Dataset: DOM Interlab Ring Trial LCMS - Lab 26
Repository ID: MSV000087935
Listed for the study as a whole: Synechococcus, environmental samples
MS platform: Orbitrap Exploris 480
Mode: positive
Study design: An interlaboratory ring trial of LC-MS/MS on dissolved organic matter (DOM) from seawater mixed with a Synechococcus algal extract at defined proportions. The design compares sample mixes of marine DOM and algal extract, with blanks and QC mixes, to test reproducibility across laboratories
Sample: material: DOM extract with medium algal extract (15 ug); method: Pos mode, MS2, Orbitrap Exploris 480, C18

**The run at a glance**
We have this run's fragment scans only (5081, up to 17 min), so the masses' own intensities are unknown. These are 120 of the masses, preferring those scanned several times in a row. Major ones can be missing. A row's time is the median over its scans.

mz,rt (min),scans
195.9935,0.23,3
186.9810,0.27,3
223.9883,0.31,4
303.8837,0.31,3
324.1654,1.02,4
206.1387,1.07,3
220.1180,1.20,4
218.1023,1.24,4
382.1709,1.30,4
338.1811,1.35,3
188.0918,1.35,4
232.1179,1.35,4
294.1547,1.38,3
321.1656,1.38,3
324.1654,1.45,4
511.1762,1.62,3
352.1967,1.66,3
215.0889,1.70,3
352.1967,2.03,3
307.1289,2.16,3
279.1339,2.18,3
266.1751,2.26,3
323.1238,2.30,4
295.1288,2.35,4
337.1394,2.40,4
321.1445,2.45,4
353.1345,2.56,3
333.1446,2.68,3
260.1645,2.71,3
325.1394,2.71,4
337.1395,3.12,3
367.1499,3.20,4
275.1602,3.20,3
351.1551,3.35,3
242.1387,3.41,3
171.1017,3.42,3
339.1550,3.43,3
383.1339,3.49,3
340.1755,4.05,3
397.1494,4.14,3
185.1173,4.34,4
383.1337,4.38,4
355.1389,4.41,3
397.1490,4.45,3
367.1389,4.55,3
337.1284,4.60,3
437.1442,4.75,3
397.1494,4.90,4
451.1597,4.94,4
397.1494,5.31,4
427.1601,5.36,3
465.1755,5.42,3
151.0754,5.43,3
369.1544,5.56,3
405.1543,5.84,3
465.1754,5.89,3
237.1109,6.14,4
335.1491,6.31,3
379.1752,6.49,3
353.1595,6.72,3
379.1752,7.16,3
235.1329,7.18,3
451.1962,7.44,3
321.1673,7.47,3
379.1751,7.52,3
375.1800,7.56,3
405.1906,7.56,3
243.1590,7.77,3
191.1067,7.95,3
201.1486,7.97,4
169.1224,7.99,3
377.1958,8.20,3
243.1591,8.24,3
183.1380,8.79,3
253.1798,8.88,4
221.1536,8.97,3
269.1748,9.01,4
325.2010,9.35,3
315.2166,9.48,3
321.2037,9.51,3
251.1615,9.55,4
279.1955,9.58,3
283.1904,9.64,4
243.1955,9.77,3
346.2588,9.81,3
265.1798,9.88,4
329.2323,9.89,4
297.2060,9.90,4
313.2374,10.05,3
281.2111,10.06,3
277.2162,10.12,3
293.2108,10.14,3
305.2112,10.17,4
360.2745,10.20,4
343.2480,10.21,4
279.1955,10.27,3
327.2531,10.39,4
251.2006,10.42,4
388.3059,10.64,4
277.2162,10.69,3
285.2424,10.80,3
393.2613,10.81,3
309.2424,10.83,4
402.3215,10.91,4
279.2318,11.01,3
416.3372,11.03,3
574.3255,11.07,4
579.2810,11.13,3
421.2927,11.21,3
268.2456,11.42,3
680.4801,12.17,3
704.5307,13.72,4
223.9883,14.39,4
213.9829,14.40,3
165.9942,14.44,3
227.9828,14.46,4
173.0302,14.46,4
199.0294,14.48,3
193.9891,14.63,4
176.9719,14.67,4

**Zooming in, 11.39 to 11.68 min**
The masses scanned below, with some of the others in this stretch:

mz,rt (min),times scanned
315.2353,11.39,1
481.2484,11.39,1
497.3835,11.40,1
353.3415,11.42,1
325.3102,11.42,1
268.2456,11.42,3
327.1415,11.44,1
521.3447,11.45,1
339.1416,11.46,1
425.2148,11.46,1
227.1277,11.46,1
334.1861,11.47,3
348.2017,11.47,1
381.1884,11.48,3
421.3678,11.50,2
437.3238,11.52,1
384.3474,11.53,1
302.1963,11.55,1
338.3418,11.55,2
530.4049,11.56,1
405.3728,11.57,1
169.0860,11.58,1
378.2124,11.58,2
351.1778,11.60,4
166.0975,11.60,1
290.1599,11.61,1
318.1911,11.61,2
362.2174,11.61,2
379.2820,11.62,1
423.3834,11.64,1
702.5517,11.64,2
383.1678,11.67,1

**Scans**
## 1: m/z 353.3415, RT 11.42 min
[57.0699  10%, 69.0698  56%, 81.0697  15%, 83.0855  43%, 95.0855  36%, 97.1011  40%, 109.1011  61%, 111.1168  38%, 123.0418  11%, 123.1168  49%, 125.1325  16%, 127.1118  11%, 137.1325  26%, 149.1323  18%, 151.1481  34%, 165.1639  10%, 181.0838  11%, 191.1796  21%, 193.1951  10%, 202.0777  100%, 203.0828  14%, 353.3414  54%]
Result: C23H45O2+; most likely C23H44O2 as [M+H]+. No structure assigned.
Annotated peaks:
353.3414 = C23H45O2+ (precursor)
193.1951 = C14H25+
191.1796 = C14H23+
165.1639 = C12H21+
151.1481 = C11H19+
149.1323 = C11H17+
137.1325 = C10H17+
127.1118 = C8H15O+
125.1325 = C9H17+
123.1168 = C9H15+
111.1168 = C8H15+
109.1011 = C8H13+
97.1011 = C7H13+
95.0855 = C7H11+
83.0855 = C6H11+
81.0697 = C6H9+
69.0698 = C5H9+
57.0699 = C4H9+

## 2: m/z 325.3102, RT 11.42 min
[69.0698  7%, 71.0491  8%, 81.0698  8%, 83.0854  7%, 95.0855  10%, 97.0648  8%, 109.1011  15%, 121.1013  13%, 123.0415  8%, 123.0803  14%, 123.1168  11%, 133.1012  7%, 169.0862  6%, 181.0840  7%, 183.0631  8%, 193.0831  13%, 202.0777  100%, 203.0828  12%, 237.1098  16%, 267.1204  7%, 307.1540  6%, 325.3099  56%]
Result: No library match. Formula: undetermined. Small ions: 123.1168 C9H15+, 123.0803 C8H11O+, 121.1013 C9H13+, 109.1011 C8H13+, 97.0648 C6H9O+, 95.0855 C7H11+, 83.0854 C6H11+, 81.0698 C6H9+, 71.0491 C4H7O+, 69.0698 C5H9+.

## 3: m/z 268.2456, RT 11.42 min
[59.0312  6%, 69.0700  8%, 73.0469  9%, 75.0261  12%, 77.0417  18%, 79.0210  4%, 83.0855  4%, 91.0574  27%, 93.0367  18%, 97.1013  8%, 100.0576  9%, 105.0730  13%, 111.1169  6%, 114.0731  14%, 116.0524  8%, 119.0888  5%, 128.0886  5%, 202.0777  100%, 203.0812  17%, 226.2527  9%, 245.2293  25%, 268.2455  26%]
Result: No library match. Formula: undetermined.

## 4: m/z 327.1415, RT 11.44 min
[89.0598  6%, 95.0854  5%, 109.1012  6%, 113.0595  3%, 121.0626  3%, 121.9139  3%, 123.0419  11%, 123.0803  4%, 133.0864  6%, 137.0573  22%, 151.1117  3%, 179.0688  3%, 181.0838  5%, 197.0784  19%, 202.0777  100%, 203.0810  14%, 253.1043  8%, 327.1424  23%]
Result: Best ion formula, uncertain: C14H24NaO7+.

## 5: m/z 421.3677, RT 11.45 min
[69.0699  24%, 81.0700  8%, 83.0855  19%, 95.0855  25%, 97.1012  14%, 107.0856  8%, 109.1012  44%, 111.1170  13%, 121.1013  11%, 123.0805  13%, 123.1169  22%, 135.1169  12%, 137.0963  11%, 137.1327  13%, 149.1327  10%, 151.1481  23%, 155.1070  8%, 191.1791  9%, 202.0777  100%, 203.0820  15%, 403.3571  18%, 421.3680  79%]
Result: The ion is C27H49O3+.
Annotated peaks:
421.3680 = C27H49O3+ (precursor)
403.3571 = C27H47O2+ (H2O lost)
191.1791 = C14H23+
155.1070 = C9H15O2+
151.1481 = C11H19+
149.1327 = C11H17+
137.1327 = C10H17+
137.0963 = C9H13O+
135.1169 = C10H15+
123.1169 = C9H15+
123.0805 = C8H11O+
121.1013 = C9H13+
111.1170 = C8H15+
109.1012 = C8H13+
107.0856 = C8H11+
97.1012 = C7H13+
95.0855 = C7H11+
83.0855 = C6H11+
81.0700 = C6H9+
69.0699 = C5H9+

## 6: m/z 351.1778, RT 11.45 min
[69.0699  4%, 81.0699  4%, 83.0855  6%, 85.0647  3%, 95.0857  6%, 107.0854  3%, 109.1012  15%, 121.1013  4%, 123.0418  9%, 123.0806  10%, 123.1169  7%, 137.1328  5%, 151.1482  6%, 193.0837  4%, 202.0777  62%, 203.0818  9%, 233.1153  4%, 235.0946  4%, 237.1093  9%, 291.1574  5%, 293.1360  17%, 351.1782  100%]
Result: Best ion formula, uncertain: C17H28NaO6+.
Annotated peaks:
351.1782 = C17H28NaO6+ (precursor)
293.1360 = C14H22NaO5+ (C3H6O lost)
291.1574 = C15H24NaO4+ (C2H4O2 lost)
237.1093 = C11H18NaO4+
235.0946 = C11H16NaO4+
233.1153 = C12H18NaO3+
193.0837 = C9H14NaO3+
151.1482 = C11H19+
137.1328 = C10H17+
123.1169 = C9H15+
123.0806 = C8H11O+
123.0418 = C5H8NaO2+
121.1013 = C9H13+
109.1012 = C8H13+
107.0854 = C8H11+
95.0857 = C7H11+
85.0647 = C5H9O+
83.0855 = C6H11+
81.0699 = C6H9+
69.0699 = C5H9+

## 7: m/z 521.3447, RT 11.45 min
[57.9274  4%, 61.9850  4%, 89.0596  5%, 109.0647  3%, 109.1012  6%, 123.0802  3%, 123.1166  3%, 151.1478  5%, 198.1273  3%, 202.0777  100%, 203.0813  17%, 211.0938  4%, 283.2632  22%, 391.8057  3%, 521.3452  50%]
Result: The ion is C28H50NaO7+. This ion alone may not settle the call.

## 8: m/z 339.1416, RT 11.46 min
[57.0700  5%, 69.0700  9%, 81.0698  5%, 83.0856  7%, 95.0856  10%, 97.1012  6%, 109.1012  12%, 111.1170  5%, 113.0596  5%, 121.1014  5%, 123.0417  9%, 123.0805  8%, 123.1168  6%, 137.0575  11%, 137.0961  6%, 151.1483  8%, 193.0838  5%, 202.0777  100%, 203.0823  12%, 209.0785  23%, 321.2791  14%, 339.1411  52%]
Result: C15H24NaO7+; most likely C15H24O7 as [M+Na]+. No structure assigned.

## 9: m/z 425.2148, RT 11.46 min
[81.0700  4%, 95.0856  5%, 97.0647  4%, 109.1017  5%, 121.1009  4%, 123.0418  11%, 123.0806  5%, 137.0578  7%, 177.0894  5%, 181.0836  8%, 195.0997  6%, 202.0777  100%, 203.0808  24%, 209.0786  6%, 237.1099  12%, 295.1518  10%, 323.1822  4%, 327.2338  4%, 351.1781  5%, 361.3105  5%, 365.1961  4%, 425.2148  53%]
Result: Best ion formula, uncertain: C20H34NaO8+. The call may need more than this one scan.
Annotated peaks:
425.2148 = C20H34NaO8+ (precursor)
365.1961 = C20H29O6+
351.1781 = C17H28NaO6+ (C3H6O2 lost)
323.1822 = C16H28NaO5+
295.1518 = C14H24NaO5+
237.1099 = C11H18NaO4+
209.0786 = C9H14NaO4+
195.0997 = C9H16NaO3+
181.0836 = C8H14NaO3+
177.0894 = C9H14NaO2+
137.0578 = C6H10NaO2+
123.0806 = C8H11O+
123.0418 = C5H8NaO2+
121.1009 = C9H13+
109.1017 = C8H13+
97.0647 = C6H9O+
95.0856 = C7H11+
81.0700 = C6H9+

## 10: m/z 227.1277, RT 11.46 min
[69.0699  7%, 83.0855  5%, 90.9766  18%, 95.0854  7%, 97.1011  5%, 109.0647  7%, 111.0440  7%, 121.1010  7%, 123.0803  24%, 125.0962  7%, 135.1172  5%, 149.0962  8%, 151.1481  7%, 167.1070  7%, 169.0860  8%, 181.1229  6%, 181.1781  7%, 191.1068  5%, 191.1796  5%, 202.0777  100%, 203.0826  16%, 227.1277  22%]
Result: C12H19O4+; most likely C12H18O4 as [M+H]+. No structure assigned. Much of the strong signal is not assigned to this ion.

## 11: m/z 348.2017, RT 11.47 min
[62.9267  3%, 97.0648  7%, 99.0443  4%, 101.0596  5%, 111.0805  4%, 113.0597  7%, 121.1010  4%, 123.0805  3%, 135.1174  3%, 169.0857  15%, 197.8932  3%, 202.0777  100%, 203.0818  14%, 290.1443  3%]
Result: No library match. Formula: undetermined. Small ions: 113.0597 C6H9O2+, 101.0596 C5H9O2+, 97.0648 C6H9O+.

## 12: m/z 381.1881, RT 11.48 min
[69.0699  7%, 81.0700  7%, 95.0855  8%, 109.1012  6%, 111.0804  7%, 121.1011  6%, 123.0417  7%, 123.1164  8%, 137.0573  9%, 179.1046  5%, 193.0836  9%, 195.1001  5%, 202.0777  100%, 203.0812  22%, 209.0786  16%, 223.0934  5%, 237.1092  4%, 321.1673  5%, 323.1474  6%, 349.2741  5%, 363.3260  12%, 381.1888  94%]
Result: C18H30NaO7+; most likely C18H30O7 as [M+Na]+. No structure assigned.

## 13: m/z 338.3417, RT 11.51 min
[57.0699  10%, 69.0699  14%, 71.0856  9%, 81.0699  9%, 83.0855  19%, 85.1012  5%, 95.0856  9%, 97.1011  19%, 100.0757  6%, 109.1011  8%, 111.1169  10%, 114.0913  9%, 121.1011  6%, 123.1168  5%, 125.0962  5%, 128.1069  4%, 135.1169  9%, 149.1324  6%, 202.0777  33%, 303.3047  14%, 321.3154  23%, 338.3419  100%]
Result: The ion is C22H44NO+.
Annotated peaks:
338.3419 = C22H44NO+ (precursor)
321.3154 = C22H41O+ (NH3 lost)
303.3047 = C22H39+ (H2O + NH3 lost)
149.1324 = C11H17+
135.1169 = C10H15+
128.1069 = C7H14NO+
125.0962 = C8H13O+
123.1168 = C9H15+
121.1011 = C9H13+
114.0913 = C6H12NO+
111.1169 = C8H15+
109.1011 = C8H13+
100.0757 = C5H10NO+
97.1011 = C7H13+
95.0856 = C7H11+
85.1012 = C6H13+
83.0855 = C6H11+
81.0699 = C6H9+
71.0856 = C5H11+
69.0699 = C5H9+
57.0699 = C4H9+

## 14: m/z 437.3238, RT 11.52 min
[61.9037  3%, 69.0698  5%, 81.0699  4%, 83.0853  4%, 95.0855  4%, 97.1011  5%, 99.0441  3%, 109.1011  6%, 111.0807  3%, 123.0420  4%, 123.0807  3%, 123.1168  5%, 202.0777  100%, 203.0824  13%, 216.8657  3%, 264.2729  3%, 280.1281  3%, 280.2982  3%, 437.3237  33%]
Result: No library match. Ranked ion formulas (unconfirmed): C30H45S+ 0.12. Small ions: 123.1168 C9H15+, 109.1011 C8H13+, 97.1011 C7H13+.

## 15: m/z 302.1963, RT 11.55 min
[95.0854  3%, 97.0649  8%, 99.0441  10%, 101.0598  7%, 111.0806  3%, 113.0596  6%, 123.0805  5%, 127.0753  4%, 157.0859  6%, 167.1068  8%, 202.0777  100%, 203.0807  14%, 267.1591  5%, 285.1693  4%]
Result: Best ion formula, uncertain: C15H28NO5+. Much of the strong signal is not assigned to this ion.

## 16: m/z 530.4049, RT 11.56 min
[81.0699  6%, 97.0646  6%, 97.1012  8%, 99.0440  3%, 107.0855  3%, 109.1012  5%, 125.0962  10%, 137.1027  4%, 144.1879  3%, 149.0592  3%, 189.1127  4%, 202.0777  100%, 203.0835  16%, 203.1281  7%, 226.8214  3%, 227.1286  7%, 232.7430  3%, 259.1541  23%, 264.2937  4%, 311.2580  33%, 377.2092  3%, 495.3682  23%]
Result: The ion is C29H56NO7+. A better scan would help confirm this.

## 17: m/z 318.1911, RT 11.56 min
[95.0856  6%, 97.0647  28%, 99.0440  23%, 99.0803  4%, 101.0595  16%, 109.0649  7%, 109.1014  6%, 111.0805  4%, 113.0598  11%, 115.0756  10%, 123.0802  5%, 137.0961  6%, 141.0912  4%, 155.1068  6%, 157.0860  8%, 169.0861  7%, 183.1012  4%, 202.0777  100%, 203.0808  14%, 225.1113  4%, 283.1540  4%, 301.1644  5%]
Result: Best ion formula, uncertain: C15H28NO6+. The call may need more than this one scan. Much of the strong signal is not assigned to this ion.

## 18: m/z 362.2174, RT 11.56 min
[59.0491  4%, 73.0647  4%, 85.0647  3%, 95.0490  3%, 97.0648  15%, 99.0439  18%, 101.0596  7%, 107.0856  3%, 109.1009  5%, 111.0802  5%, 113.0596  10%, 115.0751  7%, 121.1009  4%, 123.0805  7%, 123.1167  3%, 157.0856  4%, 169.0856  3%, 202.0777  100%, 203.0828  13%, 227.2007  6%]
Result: Best ion formula, uncertain: C17H32NO7+. This ion alone may not settle the call. Much of the strong signal is not assigned to this ion.

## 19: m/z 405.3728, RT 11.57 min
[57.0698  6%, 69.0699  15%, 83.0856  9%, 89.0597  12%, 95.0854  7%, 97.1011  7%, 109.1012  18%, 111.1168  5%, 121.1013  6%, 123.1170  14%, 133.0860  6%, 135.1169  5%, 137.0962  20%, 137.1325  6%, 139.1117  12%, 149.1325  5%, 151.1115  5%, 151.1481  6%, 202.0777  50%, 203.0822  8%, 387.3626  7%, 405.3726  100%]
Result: Best ion formula, uncertain: C27H49O2+.
Annotated peaks:
405.3726 = C27H49O2+ (precursor)
387.3626 = C27H47O+ (H2O lost)
151.1481 = C11H19+
151.1115 = C10H15O+
149.1325 = C11H17+
139.1117 = C9H15O+
137.1325 = C10H17+
137.0962 = C9H13O+
135.1169 = C10H15+
123.1170 = C9H15+
121.1013 = C9H13+
111.1168 = C8H15+
109.1012 = C8H13+
97.1011 = C7H13+
95.0854 = C7H11+
83.0856 = C6H11+
69.0699 = C5H9+
57.0698 = C4H9+

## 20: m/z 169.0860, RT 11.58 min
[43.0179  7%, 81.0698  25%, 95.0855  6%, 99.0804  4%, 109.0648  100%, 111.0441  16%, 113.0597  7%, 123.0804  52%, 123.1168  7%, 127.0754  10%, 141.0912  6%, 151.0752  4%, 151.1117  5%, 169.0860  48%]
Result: The ion is C9H13O3+.
Annotated peaks:
169.0860 = C9H13O3+ (precursor)
151.0752 = C9H11O2+ (H2O lost)
141.0912 = C8H13O2+ (CO lost)
127.0754 = C7H11O2+ (C2H2O lost)
123.0804 = C8H11O+ (CH2O2 lost)
113.0597 = C6H9O2+ (C3H4O lost)
111.0441 = C6H7O2+ (C3H6O lost)
109.0648 = C7H9O+ (C2H4O2 lost)
95.0855 = C7H11+ (C2H2O3 lost)
81.0698 = C6H9+ (C3H4O3 lost)
43.0179 = C2H3O+

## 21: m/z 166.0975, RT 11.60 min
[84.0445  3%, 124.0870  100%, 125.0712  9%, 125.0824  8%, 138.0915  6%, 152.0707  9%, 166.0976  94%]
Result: C8H12N3O+; most likely C8H11N3O as [M+H]+. No structure assigned. Likely class: Organonitrogen compounds.
Candidates for C8H11N3O [M+H]+, with the chance of each:
N-(2,5-dimethylpyrimidin-4-yl)acetamide, CC(=O)Nc1nc(C)ncc1C (in silico): 0.08
N-(2,6-dimethylpyrimidin-4-yl)acetamide, CC(=O)Nc1cc(C)nc(C)n1 (in silico): 0.06
N-(4,6-dimethylpyrimidin-2-yl)acetamide, CC(=O)Nc1nc(C)cc(C)n1: 0.06
something else: 0.80
Annotated peaks:
166.0976 = C8H12N3O+ (precursor)
125.0712 = C6H9N2O+ (C2H3N lost)
124.0870 = C6H10N3+ (C2H2O lost)

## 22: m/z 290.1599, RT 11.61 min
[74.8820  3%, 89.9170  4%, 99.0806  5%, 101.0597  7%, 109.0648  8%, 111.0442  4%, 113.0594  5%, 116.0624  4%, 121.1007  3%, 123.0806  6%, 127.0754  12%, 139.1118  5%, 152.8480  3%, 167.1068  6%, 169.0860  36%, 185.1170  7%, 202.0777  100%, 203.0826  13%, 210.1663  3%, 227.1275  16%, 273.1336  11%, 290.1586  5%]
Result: Best ion formula, uncertain: C13H24NO6+. Much of the strong signal is not assigned to this ion.

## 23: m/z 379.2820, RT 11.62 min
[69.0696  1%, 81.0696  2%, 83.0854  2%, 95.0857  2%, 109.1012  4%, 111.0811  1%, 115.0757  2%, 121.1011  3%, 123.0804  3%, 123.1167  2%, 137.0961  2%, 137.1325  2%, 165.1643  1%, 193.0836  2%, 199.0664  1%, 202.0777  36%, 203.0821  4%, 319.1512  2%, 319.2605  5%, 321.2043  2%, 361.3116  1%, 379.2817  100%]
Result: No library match. Ranked ion formulas (unconfirmed): C21H40NaO4+ 0.10. Losses from the precursor: C2H4O2 to 319.2605. Small ions: 137.1325 C10H17+, 123.1167 C9H15+, 123.0804 C8H11O+, 121.1011 C9H13+, 109.1012 C8H13+, 83.0854 C6H11+, 81.0696 C6H9+.

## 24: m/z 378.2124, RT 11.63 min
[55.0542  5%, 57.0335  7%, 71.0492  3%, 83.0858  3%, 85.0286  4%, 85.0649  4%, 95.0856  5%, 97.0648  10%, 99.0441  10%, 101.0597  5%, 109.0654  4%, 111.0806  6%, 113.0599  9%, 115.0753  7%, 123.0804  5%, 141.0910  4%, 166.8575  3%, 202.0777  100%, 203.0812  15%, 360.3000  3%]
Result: Best ion formula, uncertain: C17H32NO8+.
Candidates for C17H28O8 [M+NH4]+, with the chance of each:
C(OCC(COCC1CO1)(COCC1CO1)COCC1CO1)C1CO1: 0.19
something else: 0.81
Annotated peaks:
123.0804 = C8H11O+
115.0753 = C6H11O2+
113.0599 = C6H9O2+
111.0806 = C7H11O+
101.0597 = C5H9O2+
99.0441 = C5H7O2+
97.0648 = C6H9O+
95.0856 = C7H11+
57.0335 = C3H5O+
55.0542 = C4H7+

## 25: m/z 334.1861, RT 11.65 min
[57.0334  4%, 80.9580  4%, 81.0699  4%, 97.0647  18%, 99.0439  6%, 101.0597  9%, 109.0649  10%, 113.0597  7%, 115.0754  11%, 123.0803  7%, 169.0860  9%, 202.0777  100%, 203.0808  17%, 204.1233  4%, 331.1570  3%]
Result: Best ion formula, uncertain: C15H28NO7+. This ion alone may not settle the call. Much of the strong signal is not assigned to this ion.

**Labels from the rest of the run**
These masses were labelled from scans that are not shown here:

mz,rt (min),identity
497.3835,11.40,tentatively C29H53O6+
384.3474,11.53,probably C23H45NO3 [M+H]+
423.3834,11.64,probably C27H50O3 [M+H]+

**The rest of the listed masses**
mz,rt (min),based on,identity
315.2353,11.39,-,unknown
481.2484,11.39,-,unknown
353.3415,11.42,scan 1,probably C23H44O2 [M+H]+
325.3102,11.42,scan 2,unknown
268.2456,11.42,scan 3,unknown
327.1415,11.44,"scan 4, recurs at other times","tentatively C14H24NaO7+ (perhaps background, or a peak's tail)"
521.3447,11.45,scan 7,probably C28H50NaO7+
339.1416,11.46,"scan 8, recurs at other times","probably C15H24O7 [M+Na]+ (perhaps background, or a peak's tail)"
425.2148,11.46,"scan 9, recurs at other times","tentatively C20H34NaO8+ (perhaps background, or a peak's tail)"
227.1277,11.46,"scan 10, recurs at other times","probably C12H18O4 [M+H]+ (the spectrum may be mixed) (perhaps background, or a peak's tail)"
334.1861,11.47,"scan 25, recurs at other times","tentatively C15H28NO7+ (the spectrum may be mixed) (perhaps background, or a peak's tail)"
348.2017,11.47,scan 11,unknown
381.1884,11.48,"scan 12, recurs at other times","probably C18H30O7 [M+Na]+ (perhaps background, or a peak's tail)"
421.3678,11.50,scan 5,C27H49O3+
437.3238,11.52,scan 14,unknown
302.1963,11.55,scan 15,tentatively C15H28NO5+ (the spectrum may be mixed)
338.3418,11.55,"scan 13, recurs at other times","C22H44NO+ (perhaps background, or a peak's tail)"
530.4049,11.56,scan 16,probably C29H56NO7+
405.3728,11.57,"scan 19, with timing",probably [M+H-H2O]+ of the molecule that gives 423.3834 (C27H50O3)
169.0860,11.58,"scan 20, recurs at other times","C9H13O3+ (perhaps background, or a peak's tail)"
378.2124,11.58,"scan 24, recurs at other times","tentatively C17H32NO8+ (perhaps background, or a peak's tail)"
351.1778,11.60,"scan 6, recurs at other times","tentatively C17H28NaO6+ (perhaps background, or a peak's tail)"
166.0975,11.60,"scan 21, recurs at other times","probably C8H11N3O [M+H]+ (perhaps background, or a peak's tail)"
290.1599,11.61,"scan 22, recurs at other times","tentatively C13H24NO6+ (the spectrum may be mixed) (perhaps background, or a peak's tail)"
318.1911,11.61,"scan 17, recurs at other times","tentatively C15H28NO6+ (the spectrum may be mixed) (perhaps background, or a peak's tail)"
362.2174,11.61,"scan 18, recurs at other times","tentatively C17H32NO7+ (the spectrum may be mixed) (perhaps background, or a peak's tail)"
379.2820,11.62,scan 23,unknown
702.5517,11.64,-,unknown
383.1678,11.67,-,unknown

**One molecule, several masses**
- At 11.64 min, 2 masses probably come from one molecule, C27H50O3: 423.3834 [M+H]+ and 405.3728 [M+H-H2O]+.